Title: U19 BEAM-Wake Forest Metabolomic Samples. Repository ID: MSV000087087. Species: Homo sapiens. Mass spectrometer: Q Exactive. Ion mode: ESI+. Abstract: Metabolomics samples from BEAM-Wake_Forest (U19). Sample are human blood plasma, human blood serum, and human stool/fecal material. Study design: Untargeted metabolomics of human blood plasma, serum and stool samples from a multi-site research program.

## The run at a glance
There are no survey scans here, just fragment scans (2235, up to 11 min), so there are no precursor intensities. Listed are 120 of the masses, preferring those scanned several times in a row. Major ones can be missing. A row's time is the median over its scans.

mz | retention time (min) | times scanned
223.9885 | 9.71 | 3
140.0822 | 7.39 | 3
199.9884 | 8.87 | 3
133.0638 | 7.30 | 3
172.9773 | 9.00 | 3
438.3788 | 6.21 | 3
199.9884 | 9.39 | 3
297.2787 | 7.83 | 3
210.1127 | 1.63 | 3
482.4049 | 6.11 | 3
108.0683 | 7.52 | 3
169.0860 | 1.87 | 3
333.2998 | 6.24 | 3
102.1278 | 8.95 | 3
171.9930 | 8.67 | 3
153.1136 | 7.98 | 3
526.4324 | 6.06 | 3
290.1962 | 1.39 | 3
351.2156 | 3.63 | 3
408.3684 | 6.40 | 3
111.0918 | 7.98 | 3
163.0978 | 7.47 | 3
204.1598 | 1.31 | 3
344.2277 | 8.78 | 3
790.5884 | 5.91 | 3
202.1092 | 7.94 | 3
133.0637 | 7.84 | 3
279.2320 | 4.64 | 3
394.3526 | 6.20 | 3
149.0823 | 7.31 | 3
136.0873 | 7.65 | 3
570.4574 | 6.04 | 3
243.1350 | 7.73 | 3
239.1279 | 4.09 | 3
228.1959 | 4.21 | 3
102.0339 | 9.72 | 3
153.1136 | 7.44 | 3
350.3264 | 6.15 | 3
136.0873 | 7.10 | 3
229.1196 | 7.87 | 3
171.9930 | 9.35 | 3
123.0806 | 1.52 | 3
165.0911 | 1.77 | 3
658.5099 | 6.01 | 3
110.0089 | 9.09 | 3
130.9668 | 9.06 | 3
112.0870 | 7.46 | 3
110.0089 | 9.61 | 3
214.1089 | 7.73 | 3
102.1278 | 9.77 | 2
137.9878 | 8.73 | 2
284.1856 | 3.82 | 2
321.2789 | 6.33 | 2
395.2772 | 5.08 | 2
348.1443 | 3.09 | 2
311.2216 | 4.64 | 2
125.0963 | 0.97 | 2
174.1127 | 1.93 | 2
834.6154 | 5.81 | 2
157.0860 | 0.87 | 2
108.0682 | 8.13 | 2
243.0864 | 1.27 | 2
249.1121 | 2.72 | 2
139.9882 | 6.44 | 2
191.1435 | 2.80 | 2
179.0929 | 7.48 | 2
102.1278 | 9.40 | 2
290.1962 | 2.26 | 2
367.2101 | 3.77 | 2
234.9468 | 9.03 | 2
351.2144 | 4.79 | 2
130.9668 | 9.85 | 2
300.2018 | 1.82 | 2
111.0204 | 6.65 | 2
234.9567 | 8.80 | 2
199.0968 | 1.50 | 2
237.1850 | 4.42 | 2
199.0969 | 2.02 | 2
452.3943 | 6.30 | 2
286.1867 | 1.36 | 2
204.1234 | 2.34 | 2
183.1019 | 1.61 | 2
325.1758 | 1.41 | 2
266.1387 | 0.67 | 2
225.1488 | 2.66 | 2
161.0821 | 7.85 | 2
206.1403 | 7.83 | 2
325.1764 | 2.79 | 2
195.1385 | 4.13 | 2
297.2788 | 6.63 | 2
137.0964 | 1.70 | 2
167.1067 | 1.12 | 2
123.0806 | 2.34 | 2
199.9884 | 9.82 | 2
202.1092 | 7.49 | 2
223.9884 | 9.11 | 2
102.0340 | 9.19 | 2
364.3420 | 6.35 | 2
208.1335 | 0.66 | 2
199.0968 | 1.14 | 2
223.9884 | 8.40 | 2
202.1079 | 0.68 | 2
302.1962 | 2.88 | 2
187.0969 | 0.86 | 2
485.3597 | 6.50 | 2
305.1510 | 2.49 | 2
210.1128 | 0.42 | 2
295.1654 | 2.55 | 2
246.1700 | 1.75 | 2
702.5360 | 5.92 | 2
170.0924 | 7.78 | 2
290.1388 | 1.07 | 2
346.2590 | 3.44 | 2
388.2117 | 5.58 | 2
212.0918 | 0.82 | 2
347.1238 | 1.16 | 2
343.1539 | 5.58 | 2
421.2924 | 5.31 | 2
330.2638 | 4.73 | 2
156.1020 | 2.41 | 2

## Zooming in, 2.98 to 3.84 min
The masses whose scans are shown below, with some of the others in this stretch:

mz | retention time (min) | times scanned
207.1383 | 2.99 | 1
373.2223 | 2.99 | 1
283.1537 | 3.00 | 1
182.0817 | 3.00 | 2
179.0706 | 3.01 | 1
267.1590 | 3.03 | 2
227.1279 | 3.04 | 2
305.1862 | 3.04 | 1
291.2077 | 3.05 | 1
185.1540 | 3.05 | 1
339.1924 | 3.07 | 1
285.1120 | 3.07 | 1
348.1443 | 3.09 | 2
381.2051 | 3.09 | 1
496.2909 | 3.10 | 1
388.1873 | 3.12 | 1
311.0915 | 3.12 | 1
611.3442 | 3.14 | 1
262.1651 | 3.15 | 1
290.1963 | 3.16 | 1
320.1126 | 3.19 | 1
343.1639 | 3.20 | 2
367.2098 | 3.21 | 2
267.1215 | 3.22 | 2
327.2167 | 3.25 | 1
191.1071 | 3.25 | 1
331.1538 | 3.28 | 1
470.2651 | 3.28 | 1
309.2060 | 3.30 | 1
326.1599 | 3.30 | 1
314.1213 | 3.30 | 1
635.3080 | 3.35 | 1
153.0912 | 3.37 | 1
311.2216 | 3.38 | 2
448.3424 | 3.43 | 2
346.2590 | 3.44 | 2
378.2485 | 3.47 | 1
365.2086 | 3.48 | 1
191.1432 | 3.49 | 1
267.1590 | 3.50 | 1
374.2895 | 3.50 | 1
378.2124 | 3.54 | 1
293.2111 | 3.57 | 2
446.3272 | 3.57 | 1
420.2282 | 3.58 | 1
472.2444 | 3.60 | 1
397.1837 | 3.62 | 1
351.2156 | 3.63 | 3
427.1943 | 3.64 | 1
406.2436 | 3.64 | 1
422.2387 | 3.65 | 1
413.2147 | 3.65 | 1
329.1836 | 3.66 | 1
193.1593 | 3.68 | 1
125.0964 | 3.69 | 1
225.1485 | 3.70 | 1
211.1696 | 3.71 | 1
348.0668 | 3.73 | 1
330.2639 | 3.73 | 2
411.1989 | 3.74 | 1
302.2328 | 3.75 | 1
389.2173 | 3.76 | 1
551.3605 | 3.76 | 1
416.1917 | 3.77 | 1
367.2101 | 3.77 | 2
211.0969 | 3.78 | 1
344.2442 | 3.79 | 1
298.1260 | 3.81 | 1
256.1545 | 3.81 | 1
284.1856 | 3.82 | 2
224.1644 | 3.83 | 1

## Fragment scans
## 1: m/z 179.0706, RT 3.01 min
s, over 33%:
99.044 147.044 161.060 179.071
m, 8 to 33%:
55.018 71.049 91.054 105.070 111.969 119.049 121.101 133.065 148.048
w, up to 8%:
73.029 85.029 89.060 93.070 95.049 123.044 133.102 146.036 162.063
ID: Level 3: C10H10O3 | [M+H]+ | Coniferyl aldehyde or isomer | COc1cc(C=CC=O)ccc1O. (Benzenoids > Phenols).
Assigned peaks:
- 55.018 C3H3O+ (C7H8O2 lost)
- 85.029 C4H5O2+ (C6H6O lost)
- 91.054 C7H7+ (C3H4O3 lost)
- 93.070 C7H9+ (C3H2O3 lost)
- 95.049 C6H7O+ (C4H4O2 lost)
- 105.070 C8H9+ (C2H2O3 lost)
- 119.049 C8H7O+ (C2H4O2 lost)
- 123.044 C7H7O2+ (C3H4O lost)
- 133.065 C9H9O+ (CH2O2 lost)
- 147.044 C9H7O2+ (CH4O lost)
- 161.060 C10H9O2+ (H2O lost)
- 179.071 C10H11O3+ (precursor)

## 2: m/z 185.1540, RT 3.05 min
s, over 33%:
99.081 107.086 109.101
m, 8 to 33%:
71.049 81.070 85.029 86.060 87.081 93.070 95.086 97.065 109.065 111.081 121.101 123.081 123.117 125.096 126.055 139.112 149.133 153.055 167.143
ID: Likely formula C11H20O2 ([M+H]+, ion C11H21O2+).
Assigned peaks:
- 71.049 C4H7O+ (C7H14O lost)
- 81.070 C6H9+ (C5H12O2 lost)
- 85.029 C4H5O2+ (C7H16 lost)
- 87.081 C5H11O+ (C6H10O lost)
- 93.070 C7H9+
- 95.086 C7H11+ (C4H10O2 lost)
- 97.065 C6H9O+ (C5H12O lost)
- 99.081 C6H11O+ (C5H10O lost)
- 107.086 C8H11+
- 109.101 C8H13+ (C3H8O2 lost)
- 111.081 C7H11O+ (C4H10O lost)
- 121.101 C9H13+
- 123.081 C8H11O+
- 123.117 C9H15+ (C2H6O2 lost)
- 125.096 C8H13O+ (C3H8O lost)
- 139.112 C9H15O+ (C2H6O lost)
- 149.133 C11H17+ (2 H2O lost)
- 167.143 C11H19O+ (H2O lost)

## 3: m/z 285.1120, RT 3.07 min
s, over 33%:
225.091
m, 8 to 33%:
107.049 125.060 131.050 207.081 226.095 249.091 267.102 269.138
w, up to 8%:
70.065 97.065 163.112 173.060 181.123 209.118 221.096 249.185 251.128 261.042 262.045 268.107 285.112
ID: Likely formula C17H16O4 ([M+H]+, ion C17H17O4+).
Assigned peaks:
- 97.065 C6H9O+ (C11H8O3 lost)
- 107.049 C7H7O+ (C10H10O3 lost)
- 125.060 C7H9O2+ (C10H8O2 lost)
- 131.050 C9H7O+ (C8H10O3 lost)
- 173.060 C11H9O2+ (C6H8O2 lost)
- 207.081 C15H11O+ (C2H6O3 lost)
- 221.096 C16H13O+ (CH2O2 + H2O lost)
- 225.091 C15H13O2+ (C2H4O2 lost)
- 249.091 C17H13O2+ (2 H2O lost)
- 267.102 C17H15O3+ (H2O lost)
- 285.112 C17H17O4+ (precursor)

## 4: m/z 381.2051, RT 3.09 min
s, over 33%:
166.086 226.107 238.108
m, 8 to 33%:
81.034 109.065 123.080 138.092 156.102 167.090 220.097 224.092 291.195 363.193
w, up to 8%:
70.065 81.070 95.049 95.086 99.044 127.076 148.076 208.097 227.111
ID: Low-mass fragments fit 156.102 C8H14NO2+, 138.092 C8H12NO+, 127.076 C7H11O2+, 123.080 C8H11O+, 109.065 C7H9O+, 99.044 C5H7O2+, 95.086 C7H11+, 95.049 C6H7O+, 81.070 C6H9+, 81.034 C5H5O+, 70.065 C4H8N+. No formula scored well. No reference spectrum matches.

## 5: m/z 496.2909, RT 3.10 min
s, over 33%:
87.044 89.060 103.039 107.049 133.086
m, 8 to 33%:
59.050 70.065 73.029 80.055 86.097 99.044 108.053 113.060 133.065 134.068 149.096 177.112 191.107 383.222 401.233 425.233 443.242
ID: Tentative composition C26H42NO8+.
Assigned peaks:
- 59.050 C3H7O+
- 73.029 C3H5O2+
- 87.044 C4H7O2+
- 89.060 C4H9O2+
- 99.044 C5H7O2+
- 103.039 C4H7O3+
- 107.049 C7H7O+
- 113.060 C6H9O2+
- 133.065 C9H9O+
- 133.086 C6H13O3+
- 149.096 C10H13O+
- 177.112 C8H17O4+
- 191.107 C12H15O2+
- 383.222 C24H31O4+
- 401.233 C24H33O5+
- 425.233 C26H33O5+
- 443.242 C26H35O6+ (2 H2O + NH3 lost)

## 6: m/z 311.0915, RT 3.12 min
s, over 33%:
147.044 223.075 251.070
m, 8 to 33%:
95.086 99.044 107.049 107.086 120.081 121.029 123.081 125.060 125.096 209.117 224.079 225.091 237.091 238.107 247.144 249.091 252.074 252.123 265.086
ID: Formula C18H14O5 ([M+H]+), rings plus double bonds: 12. No structure assigned.
Assigned peaks:
- 99.044 C5H7O2+
- 107.049 C7H7O+
- 121.029 C7H5O2+ (C11H10O3 lost)
- 125.060 C7H9O2+ (C11H6O3 lost)
- 147.044 C9H7O2+ (C9H8O3 lost)
- 223.075 C15H11O2+ (C3H4O3 lost)
- 225.091 C15H13O2+ (C3H2O3 lost)
- 237.091 C16H13O2+ (C2H2O3 lost)
- 249.091 C17H13O2+ (CH2O3 lost)
- 251.070 C16H11O3+ (C2H4O2 lost)
- 265.086 C17H13O3+ (CH2O2 lost)

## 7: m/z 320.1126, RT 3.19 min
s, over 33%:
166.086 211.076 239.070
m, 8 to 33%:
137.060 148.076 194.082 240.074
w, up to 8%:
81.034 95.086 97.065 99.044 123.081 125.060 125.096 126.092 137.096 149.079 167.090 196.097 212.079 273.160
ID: The ion is C16H18NO6+. This scan alone may not settle the call.
Assigned peaks:
- 81.034 C5H5O+
- 95.086 C7H11+
- 97.065 C6H9O+
- 99.044 C5H7O2+
- 123.081 C8H11O+ (C8H7NO5 lost)
- 125.060 C7H9O2+ (C9H9NO4 lost)
- 125.096 C8H13O+ (C8H5NO5 lost)
- 137.060 C8H9O2+ (C8H9NO4 lost)
- 137.096 C9H13O+ (C7H5NO5 lost)
- 166.086 C9H12NO2+ (C7H6O4 lost)
- 194.082 C10H12NO3+ (C6H6O3 lost)
- 196.097 C10H14NO3+ (C6H4O3 lost)
- 211.076 C14H11O2+ (C2H7NO4 lost)
- 239.070 C15H11O3+

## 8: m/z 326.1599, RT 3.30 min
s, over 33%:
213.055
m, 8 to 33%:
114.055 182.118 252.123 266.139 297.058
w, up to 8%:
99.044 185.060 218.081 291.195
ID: Tentative composition C16H24NO6+.
Assigned peaks:
- 99.044 C5H7O2+
- 114.055 C5H8NO2+
- 182.118 C10H16NO2+ (C6H8O4 lost)
- 213.055 C13H9O3+
- 252.123 C13H18NO4+ (C3H6O2 lost)
- 266.139 C14H20NO4+ (C2H4O2 lost)

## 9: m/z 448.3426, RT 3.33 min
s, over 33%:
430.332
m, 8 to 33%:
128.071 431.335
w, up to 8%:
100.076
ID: The ion is C27H46NO4+. Likely class: Steroids and steroid derivatives.
Assigned peaks:
- 100.076 C5H10NO+
- 128.071 C6H10NO2+
- 430.332 C27H44NO3+ (H2O lost)

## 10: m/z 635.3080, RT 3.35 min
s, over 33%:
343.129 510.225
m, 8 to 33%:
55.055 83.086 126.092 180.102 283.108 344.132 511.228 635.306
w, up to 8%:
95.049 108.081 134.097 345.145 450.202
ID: Likely formula C34H42N4O8 ([M+H]+, ion C34H43N4O8+). Likely class: Tetrapyrroles and derivatives.
Assigned peaks:
- 55.055 C4H7+
- 83.086 C6H11+
- 95.049 C6H7O+
- 108.081 C7H10N+
- 126.092 C7H12NO+
- 134.097 C9H12N+
- 180.102 C10H14NO2+
- 283.108 C16H15N2O3+
- 343.129 C18H19N2O5+
- 345.145 C18H21N2O5+
- 450.202 C25H28N3O5+ (C9H15NO3 lost)
- 510.225 C27H32N3O7+ (C7H11NO lost)
- 635.306 C34H43N4O8+ (precursor)

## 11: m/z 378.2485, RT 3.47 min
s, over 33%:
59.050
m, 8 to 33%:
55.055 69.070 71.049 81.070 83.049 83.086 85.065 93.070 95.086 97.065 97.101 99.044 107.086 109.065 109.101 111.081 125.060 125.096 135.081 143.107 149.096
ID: Likely formula C18H32O7 ([M+NH4]+, ion C18H36NO7+).
Assigned peaks:
- 55.055 C4H7+
- 59.050 C3H7O+
- 69.070 C5H9+
- 71.049 C4H7O+
- 81.070 C6H9+
- 83.049 C5H7O+
- 83.086 C6H11+
- 85.065 C5H9O+
- 93.070 C7H9+
- 95.086 C7H11+
- 97.065 C6H9O+
- 97.101 C7H13+
- 99.044 C5H7O2+
- 107.086 C8H11+
- 109.065 C7H9O+
- 109.101 C8H13+
- 111.081 C7H11O+
- 125.060 C7H9O2+
- 125.096 C8H13O+
- 135.081 C9H11O+
- 143.107 C8H15O2+
- 149.096 C10H13O+

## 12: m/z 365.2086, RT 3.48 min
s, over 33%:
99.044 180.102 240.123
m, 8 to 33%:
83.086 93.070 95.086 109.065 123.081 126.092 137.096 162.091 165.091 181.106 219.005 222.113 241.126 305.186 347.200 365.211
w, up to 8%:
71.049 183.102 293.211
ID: Low-mass fragments fit 165.091 C10H13O2+, 137.096 C9H13O+, 126.092 C7H12NO+, 123.081 C8H11O+, 109.065 C7H9O+, 99.044 C5H7O2+, 95.086 C7H11+, 93.070 C7H9+, 83.086 C6H11+, 71.049 C4H7O+. No formula scored well. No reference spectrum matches.

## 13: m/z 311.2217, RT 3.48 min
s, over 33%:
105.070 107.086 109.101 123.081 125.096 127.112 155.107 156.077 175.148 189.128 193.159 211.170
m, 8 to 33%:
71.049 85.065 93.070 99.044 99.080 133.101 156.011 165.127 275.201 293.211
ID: The ion is C18H31O4+.
Assigned peaks:
- 71.049 C4H7O+
- 85.065 C5H9O+
- 93.070 C7H9+
- 99.044 C5H7O2+
- 99.080 C6H11O+
- 105.070 C8H9+
- 107.086 C8H11+
- 109.101 C8H13+
- 123.081 C8H11O+ (C10H20O3 lost)
- 125.096 C8H13O+ (C10H18O3 lost)
- 127.112 C8H15O+ (C10H16O3 lost)
- 133.101 C10H13+ (C8H18O4 lost)
- 155.107 C9H15O2+ (C9H16O2 lost)
- 165.127 C11H17O+ (C7H14O3 lost)
- 175.148 C13H19+ (C5H12O4 lost)
- 193.159 C13H21O+ (C5H10O3 lost)
- 211.170 C13H23O2+ (C5H8O2 lost)
- 275.201 C18H27O2+ (2 H2O lost)
- 293.211 C18H29O3+ (H2O lost)

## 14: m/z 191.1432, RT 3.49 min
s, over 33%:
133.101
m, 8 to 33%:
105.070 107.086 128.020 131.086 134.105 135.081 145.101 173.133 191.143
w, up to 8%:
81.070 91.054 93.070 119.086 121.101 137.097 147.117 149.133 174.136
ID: The ion is C13H19O+.
Assigned peaks:
- 81.070 C6H9+ (C7H10O lost)
- 91.054 C7H7+ (C6H12O lost)
- 93.070 C7H9+ (C6H10O lost)
- 105.070 C8H9+ (C5H10O lost)
- 107.086 C8H11+ (C5H8O lost)
- 119.086 C9H11+ (C4H8O lost)
- 121.101 C9H13+ (C4H6O lost)
- 131.086 C10H11+ (C3H8O lost)
- 133.101 C10H13+ (C3H6O lost)
- 135.081 C9H11O+ (C4H8 lost)
- 137.097 C9H13O+ (C4H6 lost)
- 145.101 C11H13+ (C2H6O lost)
- 147.117 C11H15+ (C2H4O lost)
- 149.133 C11H17+ (C2H2O lost)
- 173.133 C13H17+ (H2O lost)
- 191.143 C13H19O+ (precursor)

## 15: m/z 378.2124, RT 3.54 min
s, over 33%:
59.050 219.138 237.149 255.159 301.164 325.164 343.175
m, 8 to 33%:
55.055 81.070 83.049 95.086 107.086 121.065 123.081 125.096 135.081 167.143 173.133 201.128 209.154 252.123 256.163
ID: Likely formula C17H28O8 ([M+NH4]+, ion C17H32NO8+).
Assigned peaks:
- 55.055 C4H7+
- 59.050 C3H7O+
- 81.070 C6H9+
- 83.049 C5H7O+
- 95.086 C7H11+
- 107.086 C8H11+
- 121.065 C8H9O+
- 123.081 C8H11O+
- 125.096 C8H13O+
- 135.081 C9H11O+
- 167.143 C11H19O+
- 173.133 C13H17+
- 201.128 C14H17O+
- 209.154 C13H21O2+ (C4H11NO6 lost)
- 219.138 C14H19O2+
- 237.149 C14H21O3+
- 255.159 C14H23O4+ (C3H9NO4 lost)
- 301.164 C15H25O6+ (C2H7NO2 lost)
- 325.164 C17H25O6+ (2 H2O + NH3 lost)
- 343.175 C17H27O7+ (H2O + NH3 lost)

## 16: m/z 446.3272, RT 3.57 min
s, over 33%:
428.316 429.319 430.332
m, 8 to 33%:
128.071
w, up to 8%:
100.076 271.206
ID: The ion is C27H44NO4+. Likely class: Steroids and steroid derivatives.
Assigned peaks:
- 100.076 C5H10NO+
- 128.071 C6H10NO2+
- 271.206 C19H27O+ (C8H17NO3 lost)
- 428.316 C27H42NO3+ (H2O lost)

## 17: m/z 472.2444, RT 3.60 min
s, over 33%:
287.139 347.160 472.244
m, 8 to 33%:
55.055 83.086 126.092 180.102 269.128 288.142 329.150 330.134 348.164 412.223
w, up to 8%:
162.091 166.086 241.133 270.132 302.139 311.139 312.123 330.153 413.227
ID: Likely formula C25H33N3O6 ([M+H]+, ion C25H34N3O6+). Likely class: Tetrapyrroles and derivatives.
Assigned peaks:
- 55.055 C4H7+
- 83.086 C6H11+
- 126.092 C7H12NO+
- 162.091 C10H12NO+
- 166.086 C9H12NO2+
- 180.102 C10H14NO2+
- 241.133 C15H17N2O+
- 269.128 C16H17N2O2+
- 287.139 C16H19N2O3+ (C9H15NO3 lost)
- 302.139 C17H20NO4+ (C8H14N2O2 lost)
- 311.139 C18H19N2O3+ (C7H15NO3 lost)
- 312.123 C18H18NO4+ (C7H16N2O2 lost)
- 329.150 C18H21N2O4+ (C7H13NO2 lost)
- 330.134 C18H20NO5+ (C7H14N2O lost)
- 347.160 C18H23N2O5+ (C7H11NO lost)
- 412.223 C23H30N3O4+ (C2H4O2 lost)
- 472.244 C25H34N3O6+ (precursor)

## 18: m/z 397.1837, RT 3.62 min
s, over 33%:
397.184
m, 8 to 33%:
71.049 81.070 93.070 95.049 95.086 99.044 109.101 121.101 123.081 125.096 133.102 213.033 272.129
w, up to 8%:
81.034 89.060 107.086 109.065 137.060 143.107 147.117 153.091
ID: Likely formula C18H30O8 ([M+Na]+, ion C18H30NaO8+). This ion alone may not settle the call.
Assigned peaks:
- 71.049 C4H7O+
- 81.034 C5H5O+
- 81.070 C6H9+
- 89.060 C4H9O2+
- 93.070 C7H9+
- 95.049 C6H7O+
- 95.086 C7H11+
- 99.044 C5H7O2+
- 107.086 C8H11+
- 109.065 C7H9O+
- 109.101 C8H13+
- 121.101 C9H13+
- 123.081 C8H11O+
- 125.096 C8H13O+
- 133.102 C10H13+
- 137.060 C8H9O2+
- 143.107 C8H15O2+
- 147.117 C11H15+
- 153.091 C9H13O2+
- 397.184 C18H30NaO8+ (precursor)

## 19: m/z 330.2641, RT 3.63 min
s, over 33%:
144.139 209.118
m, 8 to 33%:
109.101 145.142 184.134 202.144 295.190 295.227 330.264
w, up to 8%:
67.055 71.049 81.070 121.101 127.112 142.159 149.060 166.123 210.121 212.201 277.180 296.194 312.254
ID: Tentative composition C18H36NO4+.
Assigned peaks:
- 67.055 C5H7+
- 71.049 C4H7O+
- 81.070 C6H9+
- 109.101 C8H13+
- 121.101 C9H13+
- 127.112 C8H15O+
- 142.159 C9H20N+ (C9H16O4 lost)
- 144.139 C8H18NO+ (C10H18O3 lost)
- 149.060 C9H9O2+
- 166.123 C10H16NO+
- 184.134 C10H18NO2+ (C8H18O2 lost)
- 202.144 C10H20NO3+ (C8H16O lost)
- 212.201 C13H26NO+ (C5H10O3 lost)
- 295.227 C18H31O3+ (H2O + NH3 lost)
- 312.254 C18H34NO3+ (H2O lost)
- 330.264 C18H36NO4+ (precursor)

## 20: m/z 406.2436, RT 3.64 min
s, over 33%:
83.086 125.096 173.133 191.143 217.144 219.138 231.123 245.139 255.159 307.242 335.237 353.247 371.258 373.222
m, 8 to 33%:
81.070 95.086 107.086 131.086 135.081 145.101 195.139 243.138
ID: Tentative composition C19H36NO8+.
Possible structures for C19H32O8 [M+NH4]+ (probability):
- 9,13-Dihydroxy-4-megastigmen-3-one 9-glucoside, CC(CCC1C(CO)=CC(=O)CC1(C)C)OC1OC(CO)C(O)C(O)C1O (0.14)
- CC1=C(C=CC(C)O)C(C)(C)CC(OC2OC(CO)C(O)C(O)C2O)C1O (0.07)
- CC1=C(C=CC(C)O)C(C)(C)CC(O)C1OC1OC(CO)C(O)C(O)C1O (0.03)
- something else (0.76)
Assigned peaks:
- 81.070 C6H9+
- 83.086 C6H11+
- 95.086 C7H11+
- 107.086 C8H11+
- 125.096 C8H13O+
- 131.086 C10H11+
- 135.081 C9H11O+
- 145.101 C11H13+
- 173.133 C13H17+
- 191.143 C13H19O+
- 195.139 C12H19O2+
- 217.144 C11H21O4+ (C8H15NO4 lost)
- 219.138 C14H19O2+
- 231.123 C11H19O5+ (C8H17NO3 lost)
- 243.138 C16H19O2+
- 245.139 C12H21O5+ (C7H15NO3 lost)
- 255.159 C14H23O4+ (C5H13NO4 lost)

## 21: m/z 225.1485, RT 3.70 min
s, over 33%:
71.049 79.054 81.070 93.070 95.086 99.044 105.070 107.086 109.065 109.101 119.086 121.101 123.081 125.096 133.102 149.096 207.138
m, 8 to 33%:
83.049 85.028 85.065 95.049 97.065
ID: Likely formula C13H20O3 ([M+H]+, ion C13H21O3+).
Assigned peaks:
- 71.049 C4H7O+ (C9H14O2 lost)
- 79.054 C6H7+ (C7H14O3 lost)
- 81.070 C6H9+ (C7H12O3 lost)
- 83.049 C5H7O+ (C8H14O2 lost)
- 85.028 C4H5O2+ (C9H16O lost)
- 85.065 C5H9O+ (C8H12O2 lost)
- 93.070 C7H9+ (C6H12O3 lost)
- 95.049 C6H7O+ (C7H14O2 lost)
- 95.086 C7H11+ (C6H10O3 lost)
- 97.065 C6H9O+ (C7H12O2 lost)
- 99.044 C5H7O2+ (C8H14O lost)
- 105.070 C8H9+ (C5H12O3 lost)
- 107.086 C8H11+ (C5H10O3 lost)
- 109.065 C7H9O+ (C6H12O2 lost)
- 109.101 C8H13+ (C5H8O3 lost)
- 119.086 C9H11+ (C4H10O3 lost)
- 121.101 C9H13+ (C4H8O3 lost)
- 123.081 C8H11O+ (C5H10O2 lost)
- 125.096 C8H13O+ (C5H8O2 lost)
- 133.102 C10H13+ (C3H8O3 lost)
- 149.096 C10H13O+ (C3H8O2 lost)
- 207.138 C13H19O2+ (H2O lost)

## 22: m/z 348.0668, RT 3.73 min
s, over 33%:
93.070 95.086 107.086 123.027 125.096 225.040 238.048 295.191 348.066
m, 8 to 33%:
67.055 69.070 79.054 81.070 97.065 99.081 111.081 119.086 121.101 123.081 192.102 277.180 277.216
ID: Low-mass fragments fit 125.096 C8H13O+, 123.081 C8H11O+, 121.101 C9H13+, 119.086 C9H11+, 111.081 C7H11O+, 107.086 C8H11+, 99.081 C6H11O+, 97.065 C6H9O+, 95.086 C7H11+, 93.070 C7H9+, 81.070 C6H9+, 79.054 C6H7+, 69.070 C5H9+, 67.055 C5H7+. No formula scored well. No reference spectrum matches.

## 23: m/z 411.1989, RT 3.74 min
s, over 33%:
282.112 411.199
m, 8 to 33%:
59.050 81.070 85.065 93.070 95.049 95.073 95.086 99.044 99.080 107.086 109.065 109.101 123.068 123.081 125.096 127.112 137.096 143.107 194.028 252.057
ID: Likely formula C19H32O8 ([M+Na]+, ion C19H32NaO8+). This ion alone may not settle the call.
Assigned peaks:
- 59.050 C3H7O+
- 81.070 C6H9+
- 85.065 C5H9O+
- 93.070 C7H9+
- 95.049 C6H7O+
- 95.086 C7H11+
- 99.044 C5H7O2+
- 99.080 C6H11O+
- 107.086 C8H11+
- 109.065 C7H9O+
- 109.101 C8H13+
- 123.081 C8H11O+
- 125.096 C8H13O+
- 127.112 C8H15O+
- 137.096 C9H13O+
- 143.107 C8H15O2+
- 411.199 C19H32NaO8+ (precursor)

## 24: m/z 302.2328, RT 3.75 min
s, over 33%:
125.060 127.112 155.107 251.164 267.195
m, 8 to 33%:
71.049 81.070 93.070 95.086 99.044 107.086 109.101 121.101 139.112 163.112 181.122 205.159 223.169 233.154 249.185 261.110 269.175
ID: Likely formula C16H28O4 ([M+NH4]+, ion C16H32NO4+).
Assigned peaks:
- 71.049 C4H7O+
- 81.070 C6H9+
- 93.070 C7H9+
- 95.086 C7H11+
- 99.044 C5H7O2+
- 107.086 C8H11+
- 109.101 C8H13+ (C8H19NO4 lost)
- 121.101 C9H13+
- 125.060 C7H9O2+
- 127.112 C8H15O+ (C8H17NO3 lost)
- 139.112 C9H15O+ (C7H17NO3 lost)
- 155.107 C9H15O2+ (C7H17NO2 lost)
- 163.112 C11H15O+
- 205.159 C14H21O+
- 223.169 C14H23O2+
- 249.185 C16H25O2+ (2 H2O + NH3 lost)
- 267.195 C16H27O3+ (H2O + NH3 lost)

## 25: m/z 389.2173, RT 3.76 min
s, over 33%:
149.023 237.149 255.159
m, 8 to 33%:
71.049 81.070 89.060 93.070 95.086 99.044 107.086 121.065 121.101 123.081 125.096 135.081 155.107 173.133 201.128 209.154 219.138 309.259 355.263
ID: Comes out with scan 23, and together they fit one molecule, C19H32O8, as [M+Na]+ there and [M+H]+ here. So this ion is probably C19H33O8+.
Assigned peaks:
- 71.049 C4H7O+
- 81.070 C6H9+
- 89.060 C4H9O2+
- 93.070 C7H9+
- 95.086 C7H11+
- 99.044 C5H7O2+
- 107.086 C8H11+
- 121.065 C8H9O+
- 121.101 C9H13+
- 123.081 C8H11O+
- 125.096 C8H13O+
- 135.081 C9H11O+
- 149.023 C8H5O3+
- 155.107 C9H15O2+
- 173.133 C13H17+
- 201.128 C14H17O+
- 209.154 C13H21O2+ (C6H12O6 lost)
- 237.149 C14H21O3+ (C5H12O5 lost)
- 255.159 C14H23O4+ (C5H10O4 lost)

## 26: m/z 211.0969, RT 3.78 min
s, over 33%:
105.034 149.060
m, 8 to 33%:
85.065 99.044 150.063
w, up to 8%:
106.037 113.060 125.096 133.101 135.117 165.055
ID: Likely formula C11H14O4 ([M+H]+, ion C11H15O4+). Likely class: Benzene and substituted derivatives.
Possible structures for C11H14O4 [M+H]+ (probability):
- 2-(2-Hydroxyethoxy)ethyl benzoate, O=C(OCCOCCO)c1ccccc1 (0.58)
- something else (0.42)
Assigned peaks:
- 85.065 C5H9O+ (C6H6O3 lost)
- 99.044 C5H7O2+ (C6H8O2 lost)
- 105.034 C7H5O+ (C4H10O3 lost)
- 113.060 C6H9O2+ (C5H6O2 lost)
- 125.096 C8H13O+ (C3H2O3 lost)
- 133.101 C10H13+ (CH2O4 lost)
- 149.060 C9H9O2+ (C2H6O2 lost)
- 165.055 C9H9O3+ (C2H6O lost)

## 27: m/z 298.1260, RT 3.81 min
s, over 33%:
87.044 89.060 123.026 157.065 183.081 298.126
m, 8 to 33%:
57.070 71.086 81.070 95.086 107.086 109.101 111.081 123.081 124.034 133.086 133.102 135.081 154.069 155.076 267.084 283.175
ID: Duloxetine, CNCCC(Oc1cccc2ccccc12)c1cccs1 or a close isomer (C18H19NOS, [M+H]+). Likely class: Naphthalenes.
Possible structures for C18H19NOS [M+H]+ (probability):
- Duloxetine, CNCCC(Oc1cccc2ccccc12)c1cccs1 (0.26)
- N-methyl-3-naphthalen-1-yloxy-3-thiophen-3-ylpropan-1-amine, CNCCC(Oc1cccc2ccccc12)c1ccsc1 (0.05)
- something else (0.69)
Assigned peaks:
- 57.070 C4H9+
- 71.086 C5H11+
- 81.070 C6H9+
- 95.086 C7H11+
- 107.086 C8H11+ (C10H9NOS lost)
- 109.101 C8H13+ (C10H7NOS lost)
- 111.081 C7H11O+ (C11H9NS lost)
- 123.026 C7H7S+ (C11H13NO lost)
- 123.081 C8H11O+ (C10H9NS lost)
- 124.034 C7H8S+•
- 133.102 C10H13+ (C8H7NOS lost)
- 135.081 C9H11O+ (C9H9NS lost)
- 154.069 C8H12NS+ (C10H8O lost)
- 157.065 C11H9O+ (C7H11NS lost)
- 183.081 C13H11O+ (C5H9NS lost)
- 267.084 C17H15OS+ (CH5N lost)
- 298.126 C18H20NOS+ (precursor)

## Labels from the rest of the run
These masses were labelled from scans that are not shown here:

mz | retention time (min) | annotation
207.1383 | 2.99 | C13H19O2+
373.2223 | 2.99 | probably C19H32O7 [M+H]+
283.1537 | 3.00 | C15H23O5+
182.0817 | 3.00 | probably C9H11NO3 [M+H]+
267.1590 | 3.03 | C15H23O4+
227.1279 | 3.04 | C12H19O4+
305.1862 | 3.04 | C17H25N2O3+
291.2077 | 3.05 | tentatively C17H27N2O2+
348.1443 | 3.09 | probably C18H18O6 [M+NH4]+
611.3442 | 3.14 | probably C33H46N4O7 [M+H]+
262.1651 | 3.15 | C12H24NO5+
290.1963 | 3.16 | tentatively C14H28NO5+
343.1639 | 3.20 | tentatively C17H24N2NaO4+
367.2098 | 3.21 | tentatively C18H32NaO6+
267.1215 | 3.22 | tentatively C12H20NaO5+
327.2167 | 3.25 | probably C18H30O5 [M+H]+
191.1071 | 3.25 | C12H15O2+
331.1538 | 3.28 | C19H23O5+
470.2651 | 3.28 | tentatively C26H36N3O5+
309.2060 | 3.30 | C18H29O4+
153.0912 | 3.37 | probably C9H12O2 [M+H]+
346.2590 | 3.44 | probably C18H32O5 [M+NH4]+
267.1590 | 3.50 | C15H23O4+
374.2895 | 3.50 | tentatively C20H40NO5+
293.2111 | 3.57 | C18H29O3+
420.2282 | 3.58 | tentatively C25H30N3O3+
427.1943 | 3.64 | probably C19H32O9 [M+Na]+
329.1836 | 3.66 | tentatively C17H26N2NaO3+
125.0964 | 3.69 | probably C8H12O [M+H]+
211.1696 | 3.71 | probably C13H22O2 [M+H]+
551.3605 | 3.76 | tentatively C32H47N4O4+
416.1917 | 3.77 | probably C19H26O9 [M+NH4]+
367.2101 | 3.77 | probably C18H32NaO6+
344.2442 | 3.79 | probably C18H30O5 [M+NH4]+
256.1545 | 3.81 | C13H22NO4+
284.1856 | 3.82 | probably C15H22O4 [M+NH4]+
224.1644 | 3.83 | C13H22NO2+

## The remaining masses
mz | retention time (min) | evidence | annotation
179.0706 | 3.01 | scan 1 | tentatively Coniferyl aldehyde or an isomer, C10H10O3 [M+H]+
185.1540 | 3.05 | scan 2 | probably C11H20O2 [M+H]+
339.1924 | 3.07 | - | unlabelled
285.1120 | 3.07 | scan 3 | probably C17H16O4 [M+H]+
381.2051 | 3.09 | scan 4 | unlabelled
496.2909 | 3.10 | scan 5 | tentatively C26H42NO8+
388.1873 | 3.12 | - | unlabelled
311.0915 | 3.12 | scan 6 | probably C18H14O5 [M+H]+
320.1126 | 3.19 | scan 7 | probably C16H18NO6+
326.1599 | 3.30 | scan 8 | tentatively C16H24NO6+
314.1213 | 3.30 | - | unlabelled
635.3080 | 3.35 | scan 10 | probably C34H42N4O8 [M+H]+
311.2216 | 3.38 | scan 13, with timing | probably [M+H-H2O]+ of the molecule that gives 346.2590 (C18H32O5)
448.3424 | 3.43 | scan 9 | C27H46NO4+
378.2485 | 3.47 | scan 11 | probably C18H32O7 [M+NH4]+
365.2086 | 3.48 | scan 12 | unlabelled
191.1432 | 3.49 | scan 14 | C13H19O+
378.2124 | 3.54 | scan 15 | probably C17H28O8 [M+NH4]+
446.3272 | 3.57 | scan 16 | C27H44NO4+
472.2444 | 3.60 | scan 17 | probably C25H33N3O6 [M+H]+
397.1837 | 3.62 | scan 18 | probably C18H30O8 [M+Na]+
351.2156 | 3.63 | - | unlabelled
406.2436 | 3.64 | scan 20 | tentatively C19H36NO8+
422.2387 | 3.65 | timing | probably [M+NH4]+ of the molecule that gives 427.1943 (C19H32O9)
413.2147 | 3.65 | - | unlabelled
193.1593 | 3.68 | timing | probably [M+H-H2O]+ of the molecule that gives 211.1696 (C13H22O2)
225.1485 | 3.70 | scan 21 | probably C13H20O3 [M+H]+
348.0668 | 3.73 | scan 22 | unlabelled
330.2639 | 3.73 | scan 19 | tentatively C18H36NO4+
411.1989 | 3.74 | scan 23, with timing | probably [M+Na]+ of the molecule that gives 389.2173 (C19H32O8)
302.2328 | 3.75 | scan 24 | probably C16H28O4 [M+NH4]+
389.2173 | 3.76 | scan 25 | probably C19H32O8 [M+H]+
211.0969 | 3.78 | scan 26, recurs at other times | probably C11H14O4 [M+H]+ (perhaps background, or a peak's tail)
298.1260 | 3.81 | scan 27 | Duloxetine or an isomer, C18H19NOS [M+H]+

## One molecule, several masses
- At 3.44 min, 2 masses probably come from one molecule, C18H32O5: 346.2590 [M+NH4]+ and 311.2216 [M+H-H2O]+.
- At 3.64 min, 2 masses probably come from one molecule, C19H32O9: 427.1943 [M+Na]+ and 422.2387 [M+NH4]+.
- At 3.71 min, 2 masses probably come from one molecule, C13H22O2: 211.1696 [M+H]+ and 193.1593 [M+H-H2O]+.
- At 3.76 min, 2 masses probably come from one molecule, C19H32O8: 389.2173 [M+H]+ and 411.1989 [M+Na]+.